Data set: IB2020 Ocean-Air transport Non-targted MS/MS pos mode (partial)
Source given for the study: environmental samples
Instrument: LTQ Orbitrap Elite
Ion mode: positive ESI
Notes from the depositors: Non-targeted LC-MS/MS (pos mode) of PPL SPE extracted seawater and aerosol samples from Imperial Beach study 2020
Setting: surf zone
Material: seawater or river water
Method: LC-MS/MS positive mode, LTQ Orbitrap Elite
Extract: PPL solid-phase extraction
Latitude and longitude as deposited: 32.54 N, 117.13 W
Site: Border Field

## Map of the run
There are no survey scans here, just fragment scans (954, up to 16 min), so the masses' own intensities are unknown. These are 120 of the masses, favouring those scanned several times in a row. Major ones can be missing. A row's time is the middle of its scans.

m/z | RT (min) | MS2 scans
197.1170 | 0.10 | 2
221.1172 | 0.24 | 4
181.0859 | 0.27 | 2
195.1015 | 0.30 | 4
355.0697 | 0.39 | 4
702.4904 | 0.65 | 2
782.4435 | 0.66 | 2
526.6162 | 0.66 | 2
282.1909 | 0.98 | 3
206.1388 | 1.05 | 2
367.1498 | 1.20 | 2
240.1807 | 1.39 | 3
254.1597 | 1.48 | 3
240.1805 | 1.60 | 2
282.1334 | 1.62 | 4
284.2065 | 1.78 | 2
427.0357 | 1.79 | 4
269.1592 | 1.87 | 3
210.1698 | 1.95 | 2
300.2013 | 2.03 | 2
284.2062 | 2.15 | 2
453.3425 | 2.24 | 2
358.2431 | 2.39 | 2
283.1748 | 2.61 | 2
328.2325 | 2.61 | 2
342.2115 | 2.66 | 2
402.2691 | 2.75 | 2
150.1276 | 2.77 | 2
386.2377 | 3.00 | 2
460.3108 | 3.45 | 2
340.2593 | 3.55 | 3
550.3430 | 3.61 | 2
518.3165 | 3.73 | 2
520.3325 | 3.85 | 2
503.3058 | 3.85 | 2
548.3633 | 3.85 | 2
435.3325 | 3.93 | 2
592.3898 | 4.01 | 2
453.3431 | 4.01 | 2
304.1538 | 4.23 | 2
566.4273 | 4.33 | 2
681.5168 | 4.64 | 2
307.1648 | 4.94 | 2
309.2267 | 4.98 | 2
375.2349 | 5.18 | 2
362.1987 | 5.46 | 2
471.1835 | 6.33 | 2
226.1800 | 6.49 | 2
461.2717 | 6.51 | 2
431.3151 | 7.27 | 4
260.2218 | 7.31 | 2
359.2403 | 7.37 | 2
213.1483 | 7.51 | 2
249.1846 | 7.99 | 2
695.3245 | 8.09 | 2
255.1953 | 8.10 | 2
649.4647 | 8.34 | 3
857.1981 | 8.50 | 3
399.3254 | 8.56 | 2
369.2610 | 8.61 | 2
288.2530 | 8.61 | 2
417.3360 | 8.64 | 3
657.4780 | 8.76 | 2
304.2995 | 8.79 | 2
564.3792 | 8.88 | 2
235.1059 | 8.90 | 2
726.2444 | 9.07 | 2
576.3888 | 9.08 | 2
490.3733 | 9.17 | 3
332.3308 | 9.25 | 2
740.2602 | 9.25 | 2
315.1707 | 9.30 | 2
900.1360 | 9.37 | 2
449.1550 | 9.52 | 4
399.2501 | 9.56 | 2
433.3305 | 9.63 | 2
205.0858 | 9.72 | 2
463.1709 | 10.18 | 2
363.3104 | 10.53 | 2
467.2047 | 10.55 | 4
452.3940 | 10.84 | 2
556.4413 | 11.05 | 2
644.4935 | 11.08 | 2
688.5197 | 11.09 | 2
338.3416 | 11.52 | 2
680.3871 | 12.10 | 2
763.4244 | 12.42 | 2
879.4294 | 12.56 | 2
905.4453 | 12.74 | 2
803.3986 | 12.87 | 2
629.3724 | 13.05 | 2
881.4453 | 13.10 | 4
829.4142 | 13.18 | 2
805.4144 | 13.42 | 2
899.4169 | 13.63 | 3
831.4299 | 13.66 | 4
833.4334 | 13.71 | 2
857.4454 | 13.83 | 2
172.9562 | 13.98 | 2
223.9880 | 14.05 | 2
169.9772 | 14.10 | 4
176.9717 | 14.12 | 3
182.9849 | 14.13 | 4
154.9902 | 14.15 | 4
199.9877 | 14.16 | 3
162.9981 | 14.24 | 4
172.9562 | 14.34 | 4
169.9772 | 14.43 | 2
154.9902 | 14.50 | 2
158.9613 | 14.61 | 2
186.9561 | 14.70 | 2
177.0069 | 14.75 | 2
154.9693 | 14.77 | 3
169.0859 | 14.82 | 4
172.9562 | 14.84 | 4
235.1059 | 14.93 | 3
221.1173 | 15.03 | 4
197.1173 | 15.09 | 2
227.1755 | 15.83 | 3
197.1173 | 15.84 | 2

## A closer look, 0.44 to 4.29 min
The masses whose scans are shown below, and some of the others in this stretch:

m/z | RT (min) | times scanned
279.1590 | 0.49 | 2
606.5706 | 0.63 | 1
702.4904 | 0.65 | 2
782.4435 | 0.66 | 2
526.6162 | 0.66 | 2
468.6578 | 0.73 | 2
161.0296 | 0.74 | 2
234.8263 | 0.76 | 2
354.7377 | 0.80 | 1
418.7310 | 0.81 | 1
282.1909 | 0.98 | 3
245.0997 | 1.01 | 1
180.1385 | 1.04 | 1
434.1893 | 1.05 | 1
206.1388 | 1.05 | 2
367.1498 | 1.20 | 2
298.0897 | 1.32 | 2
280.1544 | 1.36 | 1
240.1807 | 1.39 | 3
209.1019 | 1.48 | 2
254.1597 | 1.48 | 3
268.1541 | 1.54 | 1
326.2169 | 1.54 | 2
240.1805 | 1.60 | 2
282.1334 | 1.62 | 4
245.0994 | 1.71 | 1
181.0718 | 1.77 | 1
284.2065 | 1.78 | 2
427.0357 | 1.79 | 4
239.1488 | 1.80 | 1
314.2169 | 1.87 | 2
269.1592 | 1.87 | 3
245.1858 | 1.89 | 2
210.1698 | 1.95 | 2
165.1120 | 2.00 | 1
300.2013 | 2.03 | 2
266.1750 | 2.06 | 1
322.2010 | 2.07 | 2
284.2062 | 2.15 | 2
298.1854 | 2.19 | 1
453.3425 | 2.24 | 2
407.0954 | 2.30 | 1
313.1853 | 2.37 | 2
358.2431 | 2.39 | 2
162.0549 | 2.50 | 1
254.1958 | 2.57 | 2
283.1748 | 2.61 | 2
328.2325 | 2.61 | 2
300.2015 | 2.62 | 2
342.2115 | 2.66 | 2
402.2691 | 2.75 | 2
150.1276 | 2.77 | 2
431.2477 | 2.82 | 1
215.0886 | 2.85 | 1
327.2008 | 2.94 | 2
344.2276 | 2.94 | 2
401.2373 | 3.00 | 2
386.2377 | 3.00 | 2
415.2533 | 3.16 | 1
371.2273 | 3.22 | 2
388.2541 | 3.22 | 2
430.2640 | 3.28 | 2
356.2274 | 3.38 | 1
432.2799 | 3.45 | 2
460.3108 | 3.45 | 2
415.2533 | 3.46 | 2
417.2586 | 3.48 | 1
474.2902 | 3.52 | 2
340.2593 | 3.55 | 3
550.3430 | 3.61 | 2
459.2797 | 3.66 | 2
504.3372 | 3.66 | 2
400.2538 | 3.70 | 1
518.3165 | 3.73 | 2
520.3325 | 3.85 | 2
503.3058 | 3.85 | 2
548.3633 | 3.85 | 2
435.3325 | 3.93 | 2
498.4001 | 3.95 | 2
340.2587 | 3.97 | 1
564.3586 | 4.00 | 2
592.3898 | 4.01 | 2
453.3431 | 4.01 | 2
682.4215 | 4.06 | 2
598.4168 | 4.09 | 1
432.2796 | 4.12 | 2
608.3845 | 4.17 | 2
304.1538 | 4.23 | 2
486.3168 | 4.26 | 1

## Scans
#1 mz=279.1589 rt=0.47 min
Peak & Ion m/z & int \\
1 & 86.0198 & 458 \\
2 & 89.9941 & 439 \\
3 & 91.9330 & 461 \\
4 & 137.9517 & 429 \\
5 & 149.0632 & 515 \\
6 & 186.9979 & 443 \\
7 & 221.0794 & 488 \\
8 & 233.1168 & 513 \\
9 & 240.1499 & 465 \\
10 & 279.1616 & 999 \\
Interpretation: The ion is C16H23O4+. This scan alone may not settle the call.

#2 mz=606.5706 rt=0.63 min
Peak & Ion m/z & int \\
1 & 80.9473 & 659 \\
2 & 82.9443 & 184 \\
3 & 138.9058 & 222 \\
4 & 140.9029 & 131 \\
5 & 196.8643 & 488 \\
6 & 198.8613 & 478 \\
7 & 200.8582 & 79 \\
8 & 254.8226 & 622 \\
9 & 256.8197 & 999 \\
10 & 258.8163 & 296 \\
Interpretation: Reads as inorganic or metal-containing ion.

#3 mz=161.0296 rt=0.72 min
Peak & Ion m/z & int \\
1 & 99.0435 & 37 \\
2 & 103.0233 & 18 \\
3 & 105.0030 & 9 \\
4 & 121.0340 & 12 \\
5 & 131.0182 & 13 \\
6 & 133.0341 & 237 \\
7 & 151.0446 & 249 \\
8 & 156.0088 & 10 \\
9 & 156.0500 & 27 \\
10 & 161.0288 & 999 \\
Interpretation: Probably not a sample metabolite as such: magnesium adduct ion, MgC4H9O5+.

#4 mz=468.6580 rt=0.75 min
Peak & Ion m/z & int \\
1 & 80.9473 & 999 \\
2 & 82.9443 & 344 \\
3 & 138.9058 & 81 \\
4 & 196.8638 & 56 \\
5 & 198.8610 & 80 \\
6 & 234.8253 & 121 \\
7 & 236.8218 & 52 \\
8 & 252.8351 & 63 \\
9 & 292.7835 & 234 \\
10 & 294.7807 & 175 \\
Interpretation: Reads as inorganic or metal-containing ion.

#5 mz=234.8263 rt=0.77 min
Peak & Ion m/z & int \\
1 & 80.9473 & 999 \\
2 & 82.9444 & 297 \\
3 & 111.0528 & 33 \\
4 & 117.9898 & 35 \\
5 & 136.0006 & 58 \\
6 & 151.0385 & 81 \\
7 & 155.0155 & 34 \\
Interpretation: Reads as inorganic or metal-containing ion.

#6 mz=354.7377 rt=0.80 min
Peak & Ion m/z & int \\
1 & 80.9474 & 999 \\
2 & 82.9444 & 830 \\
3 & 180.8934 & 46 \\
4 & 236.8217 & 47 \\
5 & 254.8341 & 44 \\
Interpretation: Reads as inorganic or metal-containing ion.

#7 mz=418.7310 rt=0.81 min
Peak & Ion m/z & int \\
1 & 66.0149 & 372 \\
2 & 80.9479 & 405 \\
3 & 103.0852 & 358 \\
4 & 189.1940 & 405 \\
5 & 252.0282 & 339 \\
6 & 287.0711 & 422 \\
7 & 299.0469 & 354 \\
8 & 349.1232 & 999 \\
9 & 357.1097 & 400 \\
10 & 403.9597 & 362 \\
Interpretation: Reads as inorganic or metal-containing ion. This scan alone may not settle the call.

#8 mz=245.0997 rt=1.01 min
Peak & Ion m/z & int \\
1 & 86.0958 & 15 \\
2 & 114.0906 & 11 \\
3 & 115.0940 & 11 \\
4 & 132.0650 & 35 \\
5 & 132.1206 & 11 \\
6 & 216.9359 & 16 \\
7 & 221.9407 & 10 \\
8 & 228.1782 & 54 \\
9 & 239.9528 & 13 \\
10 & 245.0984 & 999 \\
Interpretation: Low-mass fragments fit 114.0906 C6H12NO+, 86.0958 C5H12N+.

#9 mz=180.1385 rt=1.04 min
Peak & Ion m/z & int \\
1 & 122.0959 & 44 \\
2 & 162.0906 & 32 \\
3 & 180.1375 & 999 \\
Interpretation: Tentative composition C11H18NO+.
Annotated peaks:
- m/z 122.0959 C8H12N+ (loss of C3H6O)
- m/z 180.1375 C11H18NO+ precursor

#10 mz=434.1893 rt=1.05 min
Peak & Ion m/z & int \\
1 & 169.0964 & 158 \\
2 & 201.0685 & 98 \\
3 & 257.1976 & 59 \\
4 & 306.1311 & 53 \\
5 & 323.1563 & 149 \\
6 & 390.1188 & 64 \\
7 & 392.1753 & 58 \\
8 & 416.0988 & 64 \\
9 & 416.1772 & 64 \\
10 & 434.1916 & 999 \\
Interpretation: Losses from the precursor: H2O to 416.1772. Low-mass fragments fit 169.0964 C8H13N2O2+.

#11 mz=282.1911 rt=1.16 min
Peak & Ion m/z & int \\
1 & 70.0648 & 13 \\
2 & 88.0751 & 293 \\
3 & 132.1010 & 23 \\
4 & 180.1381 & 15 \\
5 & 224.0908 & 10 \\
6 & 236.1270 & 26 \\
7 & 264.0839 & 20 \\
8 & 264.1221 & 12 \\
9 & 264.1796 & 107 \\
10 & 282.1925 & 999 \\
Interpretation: Losses from the precursor: H2O to 264.1796. Candidate ion formulas, none certain: C12H28NO6+, score 0.91. The first would be C12H27NO6 as [M+H]+. If C12H28NO6+: assigned product ions: 264.1796 C12H26NO5+, 180.1381 C11H18NO+, 132.1010 C6H14NO2+, 88.0751 C4H10NO+, 70.0648 C4H8N+.

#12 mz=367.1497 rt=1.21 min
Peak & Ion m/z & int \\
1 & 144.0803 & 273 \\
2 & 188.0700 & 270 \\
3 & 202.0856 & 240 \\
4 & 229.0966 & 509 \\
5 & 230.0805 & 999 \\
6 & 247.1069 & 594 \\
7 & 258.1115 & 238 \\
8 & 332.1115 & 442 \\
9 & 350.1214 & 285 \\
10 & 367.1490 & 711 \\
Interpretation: Tentatively Tryptophan 2-C-mannoside, NC(Cc1c(C2OC(CO)C(O)C(O)C2O)[nH]c2ccccc12)C(=O)O (C17H22N2O7, [M+H]+).
Candidates for C17H22N2O7 [M+H]+, with the chance of each:
- 0.60 Tryptophan 2-C-mannoside, NC(Cc1c(C2OC(CO)C(O)C(O)C2O)[nH]c2ccccc12)C(=O)O
- 0.10 O=C(O)C1Cc2c([nH]c3ccccc23)C(C(O)C(O)C(O)C(O)CO)N1
- 0.06 1-beta-D-Glucopyranosyl-L-tryptophan, NC(Cc1cn(C2OC(CO)C(O)C(O)C2O)c2ccccc12)C(=O)O
- 0.24 other
Annotated peaks:
- m/z 144.0803 C10H10N+
- m/z 188.0700 C11H10NO2+ (loss of C6H13NO5)
- m/z 202.0856 C12H12NO2+ (loss of C5H11NO5)
- m/z 229.0966 C13H13N2O2+ (loss of C4H10O5)
- m/z 230.0805 C13H12NO3+ (loss of C4H11NO4)
- m/z 247.1069 C13H15N2O3+ (loss of C4H8O4)
- m/z 258.1115 C15H16NO3+ (loss of C2H7NO4)
- m/z 332.1115 C17H18NO6+ (loss of H2O + NH3)
- m/z 350.1214 C17H20NO7+ (loss of NH3)
- m/z 367.1490 C17H23N2O7+ precursor

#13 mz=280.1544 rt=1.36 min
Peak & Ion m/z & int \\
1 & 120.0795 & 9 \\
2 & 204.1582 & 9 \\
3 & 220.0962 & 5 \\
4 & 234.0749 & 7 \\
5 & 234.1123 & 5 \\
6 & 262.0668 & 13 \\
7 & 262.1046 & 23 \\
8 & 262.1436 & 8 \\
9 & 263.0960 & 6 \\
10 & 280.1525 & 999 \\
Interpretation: Tentative composition C15H22NO4+. This scan alone may not settle the call.

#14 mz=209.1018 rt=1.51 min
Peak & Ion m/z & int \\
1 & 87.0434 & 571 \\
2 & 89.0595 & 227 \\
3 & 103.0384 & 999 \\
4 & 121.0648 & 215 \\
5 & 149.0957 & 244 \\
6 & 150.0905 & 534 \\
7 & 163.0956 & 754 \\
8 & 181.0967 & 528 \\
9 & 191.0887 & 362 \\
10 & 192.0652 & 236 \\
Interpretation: Losses from the precursor: CH2O2 to 163.0956. Low-mass fragments fit 163.0956 C7H15O4+, 103.0384 C4H7O3+, 89.0595 C4H9O2+, 87.0434 C4H7O2+.

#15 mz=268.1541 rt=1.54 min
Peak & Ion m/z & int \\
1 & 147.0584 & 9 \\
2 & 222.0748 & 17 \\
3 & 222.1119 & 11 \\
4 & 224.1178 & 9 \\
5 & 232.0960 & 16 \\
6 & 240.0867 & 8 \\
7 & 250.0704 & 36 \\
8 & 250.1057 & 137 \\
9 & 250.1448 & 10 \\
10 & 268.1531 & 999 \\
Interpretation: The ion is C14H22NO4+. Another ion of the same compound would help confirm this.

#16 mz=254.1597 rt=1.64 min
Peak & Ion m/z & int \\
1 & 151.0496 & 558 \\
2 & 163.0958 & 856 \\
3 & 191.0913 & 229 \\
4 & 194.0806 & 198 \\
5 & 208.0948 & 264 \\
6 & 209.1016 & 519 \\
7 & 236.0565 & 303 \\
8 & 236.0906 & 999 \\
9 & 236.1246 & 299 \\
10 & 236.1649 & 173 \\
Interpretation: The ion is C10H24NO6+. This scan alone may not settle the call.

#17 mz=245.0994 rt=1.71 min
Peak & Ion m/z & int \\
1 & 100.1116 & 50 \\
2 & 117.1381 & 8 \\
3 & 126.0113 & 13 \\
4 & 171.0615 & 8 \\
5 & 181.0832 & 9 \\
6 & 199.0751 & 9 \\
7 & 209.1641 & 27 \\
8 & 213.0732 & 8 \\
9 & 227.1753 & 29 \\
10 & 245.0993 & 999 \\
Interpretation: Losses from the precursor: CH4O to 213.0732, CH2O2 + H2O to 181.0832.

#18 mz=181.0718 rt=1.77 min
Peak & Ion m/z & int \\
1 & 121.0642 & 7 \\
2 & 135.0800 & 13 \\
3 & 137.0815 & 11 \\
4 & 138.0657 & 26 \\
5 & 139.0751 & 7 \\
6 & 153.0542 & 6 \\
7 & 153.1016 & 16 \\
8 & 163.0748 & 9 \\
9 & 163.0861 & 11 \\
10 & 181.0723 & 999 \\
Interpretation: [M+H]+ of C7H8N4O2, probably Theobromine, Cn1cnc2c1c(=O)[nH]c(=O)n2C.

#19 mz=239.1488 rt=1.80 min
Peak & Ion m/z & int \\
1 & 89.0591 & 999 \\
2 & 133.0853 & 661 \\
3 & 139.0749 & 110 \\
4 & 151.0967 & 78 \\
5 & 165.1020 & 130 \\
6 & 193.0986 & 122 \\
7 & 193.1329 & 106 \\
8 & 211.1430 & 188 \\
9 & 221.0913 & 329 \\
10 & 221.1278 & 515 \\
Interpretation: [M+H]+ of C10H22O6, probably pentaethylene glycol, OCCOCCOCCOCCOCCO. Likely class: Organooxygen compounds.
Candidates for C10H22O6 [M+H]+, with the chance of each:
- 0.73 pentaethylene glycol, OCCOCCOCCOCCOCCO
- 0.27 other
Annotated peaks:
- m/z 89.0591 C4H9O2+ (*CCOCCO)
- m/z 133.0853 C6H13O3+ (*CCOCCOCCO)
- m/z 139.0749 C8H11O2+
- m/z 151.0967 C6H15O4+ (*OCCOCCOCCO)

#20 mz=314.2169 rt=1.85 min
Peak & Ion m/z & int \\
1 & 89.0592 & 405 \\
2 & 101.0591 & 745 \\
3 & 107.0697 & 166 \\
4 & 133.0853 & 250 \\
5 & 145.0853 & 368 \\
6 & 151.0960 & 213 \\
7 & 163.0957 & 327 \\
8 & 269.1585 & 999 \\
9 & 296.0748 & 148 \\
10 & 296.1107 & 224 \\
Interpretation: Likely formula C13H28O7 ([M+NH4]+, ion C13H32NO7+).
Annotated peaks:
- m/z 89.0592 C4H9O2+
- m/z 101.0591 C5H9O2+
- m/z 107.0697 C4H11O3+
- m/z 133.0853 C6H13O3+
- m/z 145.0853 C7H13O3+
- m/z 151.0960 C6H15O4+ (loss of C7H17NO3)
- m/z 163.0957 C7H15O4+
- m/z 269.1585 C11H25O7+ (loss of C2H7N)

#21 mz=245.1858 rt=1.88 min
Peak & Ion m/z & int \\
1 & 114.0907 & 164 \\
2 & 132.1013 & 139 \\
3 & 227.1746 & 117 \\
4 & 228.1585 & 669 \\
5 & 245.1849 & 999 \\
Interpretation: [M+H]+ of C12H24N2O3, probably N-(6-aminohexanoyl)-6-aminohexanoic acid, NCCCCCC(=O)NCCCCCC(=O)O. Likely class: Fatty Acyls.
Candidates for C12H24N2O3 [M+H]+, with the chance of each:
- 0.74 N-(6-aminohexanoyl)-6-aminohexanoic acid, NCCCCCC(=O)NCCCCCC(=O)O
- 0.26 other
Annotated peaks:
- m/z 114.0907 C6H12NO+ (*C(=O)CCCCCN)
- m/z 132.1013 C6H14NO2+ (*NCCCCCC(=O)O)
- m/z 227.1746 C12H23N2O2+ (loss of H2O)
- m/z 228.1585 C12H22NO3+ (loss of NH3)
- m/z 245.1849 C12H25N2O3+ precursor

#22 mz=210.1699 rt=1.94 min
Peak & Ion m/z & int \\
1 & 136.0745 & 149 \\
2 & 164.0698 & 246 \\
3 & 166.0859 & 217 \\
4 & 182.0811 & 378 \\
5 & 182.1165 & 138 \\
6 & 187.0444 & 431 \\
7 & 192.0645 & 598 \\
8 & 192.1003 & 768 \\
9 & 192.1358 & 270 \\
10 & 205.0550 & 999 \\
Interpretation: Tentative composition C9H24NO4+. Another ion of the same compound would help confirm this.

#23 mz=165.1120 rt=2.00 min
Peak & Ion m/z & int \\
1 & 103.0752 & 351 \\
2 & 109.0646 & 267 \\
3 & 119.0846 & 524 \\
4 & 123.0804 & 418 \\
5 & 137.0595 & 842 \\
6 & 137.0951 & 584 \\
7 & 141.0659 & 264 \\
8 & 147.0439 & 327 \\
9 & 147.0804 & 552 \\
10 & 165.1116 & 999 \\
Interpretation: The ion is C7H17O4+. This scan alone may not settle the call.

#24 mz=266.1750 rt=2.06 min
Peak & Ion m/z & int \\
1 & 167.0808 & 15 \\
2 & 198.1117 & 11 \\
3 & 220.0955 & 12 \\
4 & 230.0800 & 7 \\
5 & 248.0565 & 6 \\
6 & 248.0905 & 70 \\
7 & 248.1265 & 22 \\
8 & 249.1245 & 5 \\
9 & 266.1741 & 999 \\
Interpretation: Tentative composition C15H24NO3+. This scan alone may not settle the call.

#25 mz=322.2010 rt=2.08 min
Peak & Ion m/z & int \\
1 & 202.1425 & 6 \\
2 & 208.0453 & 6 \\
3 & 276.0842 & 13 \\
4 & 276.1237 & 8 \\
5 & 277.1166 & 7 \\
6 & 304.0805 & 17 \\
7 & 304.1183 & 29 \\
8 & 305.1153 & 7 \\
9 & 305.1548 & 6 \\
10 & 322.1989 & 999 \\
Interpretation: Tentative composition C18H28NO4+. This spectrum alone may not be enough to confirm it.

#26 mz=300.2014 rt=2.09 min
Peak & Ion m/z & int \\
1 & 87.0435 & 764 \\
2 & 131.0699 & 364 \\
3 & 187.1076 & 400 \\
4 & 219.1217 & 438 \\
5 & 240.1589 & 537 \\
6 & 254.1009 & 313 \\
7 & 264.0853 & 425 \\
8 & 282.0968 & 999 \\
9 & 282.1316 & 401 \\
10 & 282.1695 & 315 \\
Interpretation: Tentative composition C12H30NO7+. This scan alone may not settle the call.

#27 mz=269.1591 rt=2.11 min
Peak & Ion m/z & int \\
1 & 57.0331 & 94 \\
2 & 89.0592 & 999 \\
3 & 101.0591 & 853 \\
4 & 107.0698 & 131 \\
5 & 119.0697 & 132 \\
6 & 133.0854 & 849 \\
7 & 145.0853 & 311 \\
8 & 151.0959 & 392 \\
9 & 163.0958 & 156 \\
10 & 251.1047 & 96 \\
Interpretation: Candidate ion formulas, none certain: C11H25O7+, score 0.76. The first would be C11H24O7 as [M+H]+. If C11H25O7+: fragments: 163.0958 C7H15O4+, 151.0959 C6H15O4+, 145.0853 C7H13O3+, 133.0854 C6H13O3+, 119.0697 C5H11O3+, 107.0698 C4H11O3+, 101.0591 C5H9O2+, 89.0592 C4H9O2+, 57.0331 C3H5O+.

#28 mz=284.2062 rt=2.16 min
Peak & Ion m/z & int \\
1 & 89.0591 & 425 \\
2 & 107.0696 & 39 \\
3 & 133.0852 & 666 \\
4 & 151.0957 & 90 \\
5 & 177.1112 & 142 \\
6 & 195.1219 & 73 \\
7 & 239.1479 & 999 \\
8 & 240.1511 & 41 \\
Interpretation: Tentatively 3,6,9,12,15-Pentaoxaheptadecan-1-ol, CCOCCOCCOCCOCCOCCO (C12H26O6, [M+NH4]+). Likely class: Organooxygen compounds.
Candidates for C12H26O6 [M+NH4]+, with the chance of each:
- 0.55 3,6,9,12,15-Pentaoxaheptadecan-1-ol, CCOCCOCCOCCOCCOCCO
- 0.45 other
Annotated peaks:
- m/z 89.0591 C4H9O2+
- m/z 133.0852 C6H13O3+
- m/z 151.0957 C6H15O4+ (loss of C6H15NO2)
- m/z 195.1219 C8H19O5+ (loss of C4H11NO)
- m/z 239.1479 C10H23O6+ (loss of C2H7N)

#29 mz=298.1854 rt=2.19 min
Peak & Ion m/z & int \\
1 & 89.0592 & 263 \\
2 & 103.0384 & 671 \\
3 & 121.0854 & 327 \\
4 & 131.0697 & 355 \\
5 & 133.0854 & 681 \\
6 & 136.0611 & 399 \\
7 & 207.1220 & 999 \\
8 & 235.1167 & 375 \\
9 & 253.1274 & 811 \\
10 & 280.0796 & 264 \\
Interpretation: Likely formula C12H24O7 ([M+NH4]+, ion C12H28NO7+).
Candidates for C12H24O7 [M+NH4]+, with the chance of each:
- 0.26 CCOC(=O)COCCOCCOCCOCCO
- 0.74 other
Annotated peaks:
- m/z 89.0592 C4H9O2+
- m/z 103.0384 C4H7O3+
- m/z 121.0854 C5H13O3+ (loss of C7H15NO4)
- m/z 131.0697 C6H11O3+
- m/z 133.0854 C6H13O3+ (loss of C6H15NO4)
- m/z 207.1220 C9H19O5+ (loss of C3H9NO2)
- m/z 235.1167 C10H19O6+
- m/z 253.1274 C10H21O7+ (loss of C2H7N)

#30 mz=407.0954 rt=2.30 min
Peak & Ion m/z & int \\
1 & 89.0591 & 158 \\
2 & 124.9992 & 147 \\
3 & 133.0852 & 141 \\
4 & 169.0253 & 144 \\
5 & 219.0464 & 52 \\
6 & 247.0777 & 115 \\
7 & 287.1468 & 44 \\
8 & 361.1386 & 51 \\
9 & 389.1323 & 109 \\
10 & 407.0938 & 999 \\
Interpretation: Low-mass fragments fit 133.0852 C6H13O3+, 89.0591 C4H9O2+.

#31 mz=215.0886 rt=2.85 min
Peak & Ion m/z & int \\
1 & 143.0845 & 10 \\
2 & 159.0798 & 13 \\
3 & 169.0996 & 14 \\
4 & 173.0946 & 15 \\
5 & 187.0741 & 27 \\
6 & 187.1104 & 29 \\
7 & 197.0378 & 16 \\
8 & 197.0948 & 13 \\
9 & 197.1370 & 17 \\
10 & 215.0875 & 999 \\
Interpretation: Probably not a sample metabolite as such: calcium adduct ion, CaC8H19N2S+.

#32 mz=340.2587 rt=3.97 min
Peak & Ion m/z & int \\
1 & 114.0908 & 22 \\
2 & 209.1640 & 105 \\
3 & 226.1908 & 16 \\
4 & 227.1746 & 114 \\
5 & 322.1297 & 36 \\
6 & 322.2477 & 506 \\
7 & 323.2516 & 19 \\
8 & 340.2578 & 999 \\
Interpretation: [M+H]+ of C18H33N3O3, probably O=C1CCCCCNC(=O)CCCCCNC(=O)CCCCCN1.
Candidates for C18H33N3O3 [M+H]+, with the chance of each:
- 0.73 O=C1CCCCCNC(=O)CCCCCNC(=O)CCCCCN1
- 0.27 other
Annotated peaks:
- m/z 114.0908 C6H12NO+
- m/z 209.1640 C12H21N2O+ (loss of C6H13NO2)
- m/z 227.1746 C12H23N2O2+ (loss of C6H11NO)
- m/z 322.2477 C18H32N3O2+ (loss of H2O)
- m/z 340.2578 C18H34N3O3+ precursor

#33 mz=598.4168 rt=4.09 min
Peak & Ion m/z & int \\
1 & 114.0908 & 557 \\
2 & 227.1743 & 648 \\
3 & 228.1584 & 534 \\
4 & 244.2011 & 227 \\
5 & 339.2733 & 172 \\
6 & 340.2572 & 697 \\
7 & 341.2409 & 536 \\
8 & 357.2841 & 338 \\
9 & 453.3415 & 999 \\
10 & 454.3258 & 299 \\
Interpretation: Likely formula C30H55N5O7 ([M+H]+, ion C30H56N5O7+).
Candidates for C30H55N5O7 [M+H]+, with the chance of each:
- 0.10 NC(=O)CCCCCNC(=O)CCCCCNC(=O)CCCCCNC(=O)CCCCCNC(=O)CCCCC(=O)O (in silico)
- 0.90 other
Annotated peaks:
- m/z 114.0908 C6H12NO+
- m/z 227.1743 C12H23N2O2+
- m/z 228.1584 C12H22NO3+
- m/z 244.2011 C12H26N3O2+
- m/z 339.2733 C18H35N4O2+
- m/z 340.2572 C18H34N3O3+
- m/z 341.2409 C18H33N2O4+
- m/z 357.2841 C18H37N4O3+
- m/z 453.3415 C24H45N4O4+ (loss of C6H11NO3)
- m/z 454.3258 C24H44N3O5+ (loss of C6H12N2O2)

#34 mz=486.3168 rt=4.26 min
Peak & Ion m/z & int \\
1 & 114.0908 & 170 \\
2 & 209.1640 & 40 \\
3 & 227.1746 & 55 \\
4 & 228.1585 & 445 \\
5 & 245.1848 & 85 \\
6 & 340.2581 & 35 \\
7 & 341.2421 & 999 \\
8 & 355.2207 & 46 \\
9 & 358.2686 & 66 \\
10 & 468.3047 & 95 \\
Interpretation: [M+H]+ of C24H43N3O7, probably O=C(O)CCCCCNC(=O)CCCCCNC(=O)CCCCCNC(=O)CCCCC(=O)O.
Candidates for C24H43N3O7 [M+H]+, with the chance of each:
- 0.72 O=C(O)CCCCCNC(=O)CCCCCNC(=O)CCCCCNC(=O)CCCCC(=O)O
- 0.28 other
Annotated peaks:
- m/z 114.0908 C6H12NO+
- m/z 209.1640 C12H21N2O+
- m/z 227.1746 C12H23N2O2+
- m/z 228.1585 C12H22NO3+ (*CCCCCC(=O)NCCCCCC(=O)O)
- m/z 245.1848 C12H25N2O3+ (*NCCCCCC(=O)NCCCCCC(=O)O)
- m/z 341.2421 C18H33N2O4+ (*CCCCCC(=O)NCCCCCC(=O)NCCCCCC(=O)O)
- m/z 355.2207 C18H31N2O5+ (*C(=O)CCCCCNC(=O)CCCCCNC(=O)CCCCC(=O)O)
- m/z 358.2686 C18H36N3O4+ (*NCCCCCC(=O)NCCCCCC(=O)NCCCCCC(=O)O)
- m/z 468.3047 C24H42N3O6+ (loss of H2O)

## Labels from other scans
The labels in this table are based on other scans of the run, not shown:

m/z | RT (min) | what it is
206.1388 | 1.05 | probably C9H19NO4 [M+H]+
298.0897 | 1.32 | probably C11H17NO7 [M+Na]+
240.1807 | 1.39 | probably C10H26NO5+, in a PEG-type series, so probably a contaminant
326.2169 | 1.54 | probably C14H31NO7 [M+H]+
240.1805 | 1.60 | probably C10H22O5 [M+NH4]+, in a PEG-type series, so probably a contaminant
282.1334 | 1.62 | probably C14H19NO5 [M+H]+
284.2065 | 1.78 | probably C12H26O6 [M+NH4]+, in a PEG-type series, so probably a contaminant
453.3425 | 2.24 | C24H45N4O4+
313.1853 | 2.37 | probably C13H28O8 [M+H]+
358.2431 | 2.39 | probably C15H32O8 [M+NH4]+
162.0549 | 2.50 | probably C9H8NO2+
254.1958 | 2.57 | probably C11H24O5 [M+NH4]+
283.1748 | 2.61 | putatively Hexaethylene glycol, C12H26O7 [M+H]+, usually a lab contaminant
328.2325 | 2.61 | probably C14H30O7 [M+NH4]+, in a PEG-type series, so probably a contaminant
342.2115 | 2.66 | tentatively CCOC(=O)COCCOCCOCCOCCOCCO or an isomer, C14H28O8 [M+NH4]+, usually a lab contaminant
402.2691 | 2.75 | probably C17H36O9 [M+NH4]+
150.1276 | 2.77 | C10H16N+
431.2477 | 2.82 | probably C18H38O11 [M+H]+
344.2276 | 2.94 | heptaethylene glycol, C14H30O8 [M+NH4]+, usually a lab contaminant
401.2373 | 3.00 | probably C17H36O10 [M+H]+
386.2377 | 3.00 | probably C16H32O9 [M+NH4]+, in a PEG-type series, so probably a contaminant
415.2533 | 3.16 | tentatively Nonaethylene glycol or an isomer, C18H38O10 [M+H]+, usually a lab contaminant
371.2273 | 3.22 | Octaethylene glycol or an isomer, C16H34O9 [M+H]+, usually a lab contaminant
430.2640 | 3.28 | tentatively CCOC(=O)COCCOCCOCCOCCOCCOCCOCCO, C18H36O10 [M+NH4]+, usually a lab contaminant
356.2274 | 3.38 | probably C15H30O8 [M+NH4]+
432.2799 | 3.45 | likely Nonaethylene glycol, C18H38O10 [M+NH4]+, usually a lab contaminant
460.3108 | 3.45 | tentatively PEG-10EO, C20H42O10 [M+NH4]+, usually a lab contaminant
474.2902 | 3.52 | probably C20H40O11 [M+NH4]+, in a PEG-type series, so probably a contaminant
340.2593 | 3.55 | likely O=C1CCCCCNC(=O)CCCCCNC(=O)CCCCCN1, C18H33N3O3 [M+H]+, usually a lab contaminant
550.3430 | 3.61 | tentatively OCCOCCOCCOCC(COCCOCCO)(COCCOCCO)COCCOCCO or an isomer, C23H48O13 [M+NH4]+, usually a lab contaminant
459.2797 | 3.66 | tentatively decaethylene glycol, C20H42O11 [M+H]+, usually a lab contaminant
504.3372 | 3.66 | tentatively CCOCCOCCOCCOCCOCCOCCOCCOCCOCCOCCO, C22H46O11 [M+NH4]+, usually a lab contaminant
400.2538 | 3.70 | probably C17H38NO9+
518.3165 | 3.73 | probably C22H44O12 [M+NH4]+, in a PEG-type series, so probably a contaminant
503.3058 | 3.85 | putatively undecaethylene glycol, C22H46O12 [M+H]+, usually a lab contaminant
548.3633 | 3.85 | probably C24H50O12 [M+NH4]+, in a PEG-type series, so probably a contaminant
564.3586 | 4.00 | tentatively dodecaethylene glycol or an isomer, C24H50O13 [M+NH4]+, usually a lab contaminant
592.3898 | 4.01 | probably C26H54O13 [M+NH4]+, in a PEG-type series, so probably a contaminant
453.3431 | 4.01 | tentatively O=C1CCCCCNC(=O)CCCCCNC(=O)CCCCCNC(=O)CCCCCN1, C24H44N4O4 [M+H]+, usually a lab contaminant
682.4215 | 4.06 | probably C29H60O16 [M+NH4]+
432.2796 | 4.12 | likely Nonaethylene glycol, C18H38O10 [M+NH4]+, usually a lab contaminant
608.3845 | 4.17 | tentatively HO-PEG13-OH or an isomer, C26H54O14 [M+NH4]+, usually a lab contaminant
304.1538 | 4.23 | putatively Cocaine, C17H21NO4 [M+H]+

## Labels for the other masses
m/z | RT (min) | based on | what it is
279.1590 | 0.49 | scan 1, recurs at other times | probably C16H23O4+ (perhaps background, or a peak's tail)
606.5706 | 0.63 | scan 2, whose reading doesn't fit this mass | unlabelled
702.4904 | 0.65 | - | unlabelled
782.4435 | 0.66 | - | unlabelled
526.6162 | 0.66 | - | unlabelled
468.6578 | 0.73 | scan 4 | probably an inorganic or metal-containing ion
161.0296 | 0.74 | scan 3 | probably a magnesium adduct ion
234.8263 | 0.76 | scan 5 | probably an inorganic or metal-containing ion
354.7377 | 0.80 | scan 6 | probably an inorganic or metal-containing ion
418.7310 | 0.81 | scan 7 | probably an inorganic or metal-containing ion
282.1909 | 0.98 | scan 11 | unlabelled
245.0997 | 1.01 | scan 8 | unlabelled
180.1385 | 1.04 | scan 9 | tentatively C11H18NO+
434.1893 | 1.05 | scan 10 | unlabelled
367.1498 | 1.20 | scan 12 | tentatively Tryptophan 2-C-mannoside, C17H22N2O7 [M+H]+
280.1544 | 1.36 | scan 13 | tentatively C15H22NO4+
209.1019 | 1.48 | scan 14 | unlabelled
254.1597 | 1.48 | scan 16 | probably C10H24NO6+
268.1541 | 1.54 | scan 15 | probably C14H22NO4+
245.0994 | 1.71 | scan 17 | unlabelled
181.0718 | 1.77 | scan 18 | likely Theobromine, C7H8N4O2 [M+H]+
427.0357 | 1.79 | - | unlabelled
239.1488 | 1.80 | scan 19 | likely pentaethylene glycol, C10H22O6 [M+H]+, usually a lab contaminant
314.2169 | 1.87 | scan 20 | probably C13H28O7 [M+NH4]+
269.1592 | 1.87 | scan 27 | unlabelled
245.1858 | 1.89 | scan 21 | likely N-(6-aminohexanoyl)-6-aminohexanoic acid, C12H24N2O3 [M+H]+, usually a lab contaminant
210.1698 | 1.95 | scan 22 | tentatively C9H24NO4+
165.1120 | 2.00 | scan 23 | probably C7H17O4+
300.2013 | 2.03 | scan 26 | tentatively C12H30NO7+, in a PEG-type series, so probably a contaminant
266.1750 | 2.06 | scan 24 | tentatively C15H24NO3+
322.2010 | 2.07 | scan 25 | tentatively C18H28NO4+
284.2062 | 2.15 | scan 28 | tentatively 3,6,9,12,15-Pentaoxaheptadecan-1-ol, C12H26O6 [M+NH4]+, usually a lab contaminant
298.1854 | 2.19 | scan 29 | probably C12H24O7 [M+NH4]+, in a PEG-type series, so probably a contaminant
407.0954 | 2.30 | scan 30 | unlabelled
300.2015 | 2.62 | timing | probably [M+NH4]+ of the molecule that gives 283.1748 (putatively Hexaethylene glycol), usually a lab contaminant
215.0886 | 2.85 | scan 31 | probably a calcium adduct ion
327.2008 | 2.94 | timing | probably [M+H]+ of the molecule that gives 344.2276 (heptaethylene glycol), usually a lab contaminant
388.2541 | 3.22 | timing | probably [M+NH4]+ of the molecule that gives 371.2273 (Octaethylene glycol or an isomer), usually a lab contaminant
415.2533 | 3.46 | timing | probably [M+H]+ of the molecule that gives 432.2799 (likely Nonaethylene glycol), usually a lab contaminant
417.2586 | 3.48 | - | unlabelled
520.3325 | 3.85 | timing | probably [M+NH4]+ of the molecule that gives 503.3058 (putatively undecaethylene glycol), usually a lab contaminant
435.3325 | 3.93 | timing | probably [M+H-H2O]+ of the molecule that gives 453.3431 (tentatively O=C1CCCCCNC(=O)CCCCCNC(=O)CCCCCNC(=O)CCCCCN1), usually a lab contaminant
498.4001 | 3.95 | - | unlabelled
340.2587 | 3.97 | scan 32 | likely O=C1CCCCCNC(=O)CCCCCNC(=O)CCCCCN1, C18H33N3O3 [M+H]+, usually a lab contaminant
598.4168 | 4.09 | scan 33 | probably C30H55N5O7 [M+H]+
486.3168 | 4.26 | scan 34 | likely O=C(O)CCCCCNC(=O)CCCCCNC(=O)CCCCCNC(=O)CCCCC(=O)O, C24H43N3O7 [M+H]+, usually a lab contaminant

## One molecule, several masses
- At 2.61 min, 2 masses probably come from one molecule, putatively Hexaethylene glycol (C12H26O7), usually a lab contaminant: 283.1748 [M+H]+ and 300.2015 [M+NH4]+.
- At 2.94 min, 2 masses probably come from one molecule, heptaethylene glycol (C14H30O8), usually a lab contaminant: 344.2276 [M+NH4]+ and 327.2008 [M+H]+.
- At 3.22 min, 2 masses probably come from one molecule, Octaethylene glycol or an isomer (C16H34O9), usually a lab contaminant: 371.2273 [M+H]+ and 388.2541 [M+NH4]+.
- At 3.45 min, 2 masses probably come from one molecule, likely Nonaethylene glycol (C18H38O10), usually a lab contaminant: 432.2799 [M+NH4]+ and 415.2533 [M+H]+.
- At 3.85 min, 2 masses probably come from one molecule, putatively undecaethylene glycol (C22H46O12), usually a lab contaminant: 503.3058 [M+H]+ and 520.3325 [M+NH4]+.
- At 4.01 min, 2 masses probably come from one molecule, tentatively O=C1CCCCCNC(=O)CCCCCNC(=O)CCCCCNC(=O)CCCCCN1 (C24H44N4O4), usually a lab contaminant: 453.3431 [M+H]+ and 435.3325 [M+H-H2O]+.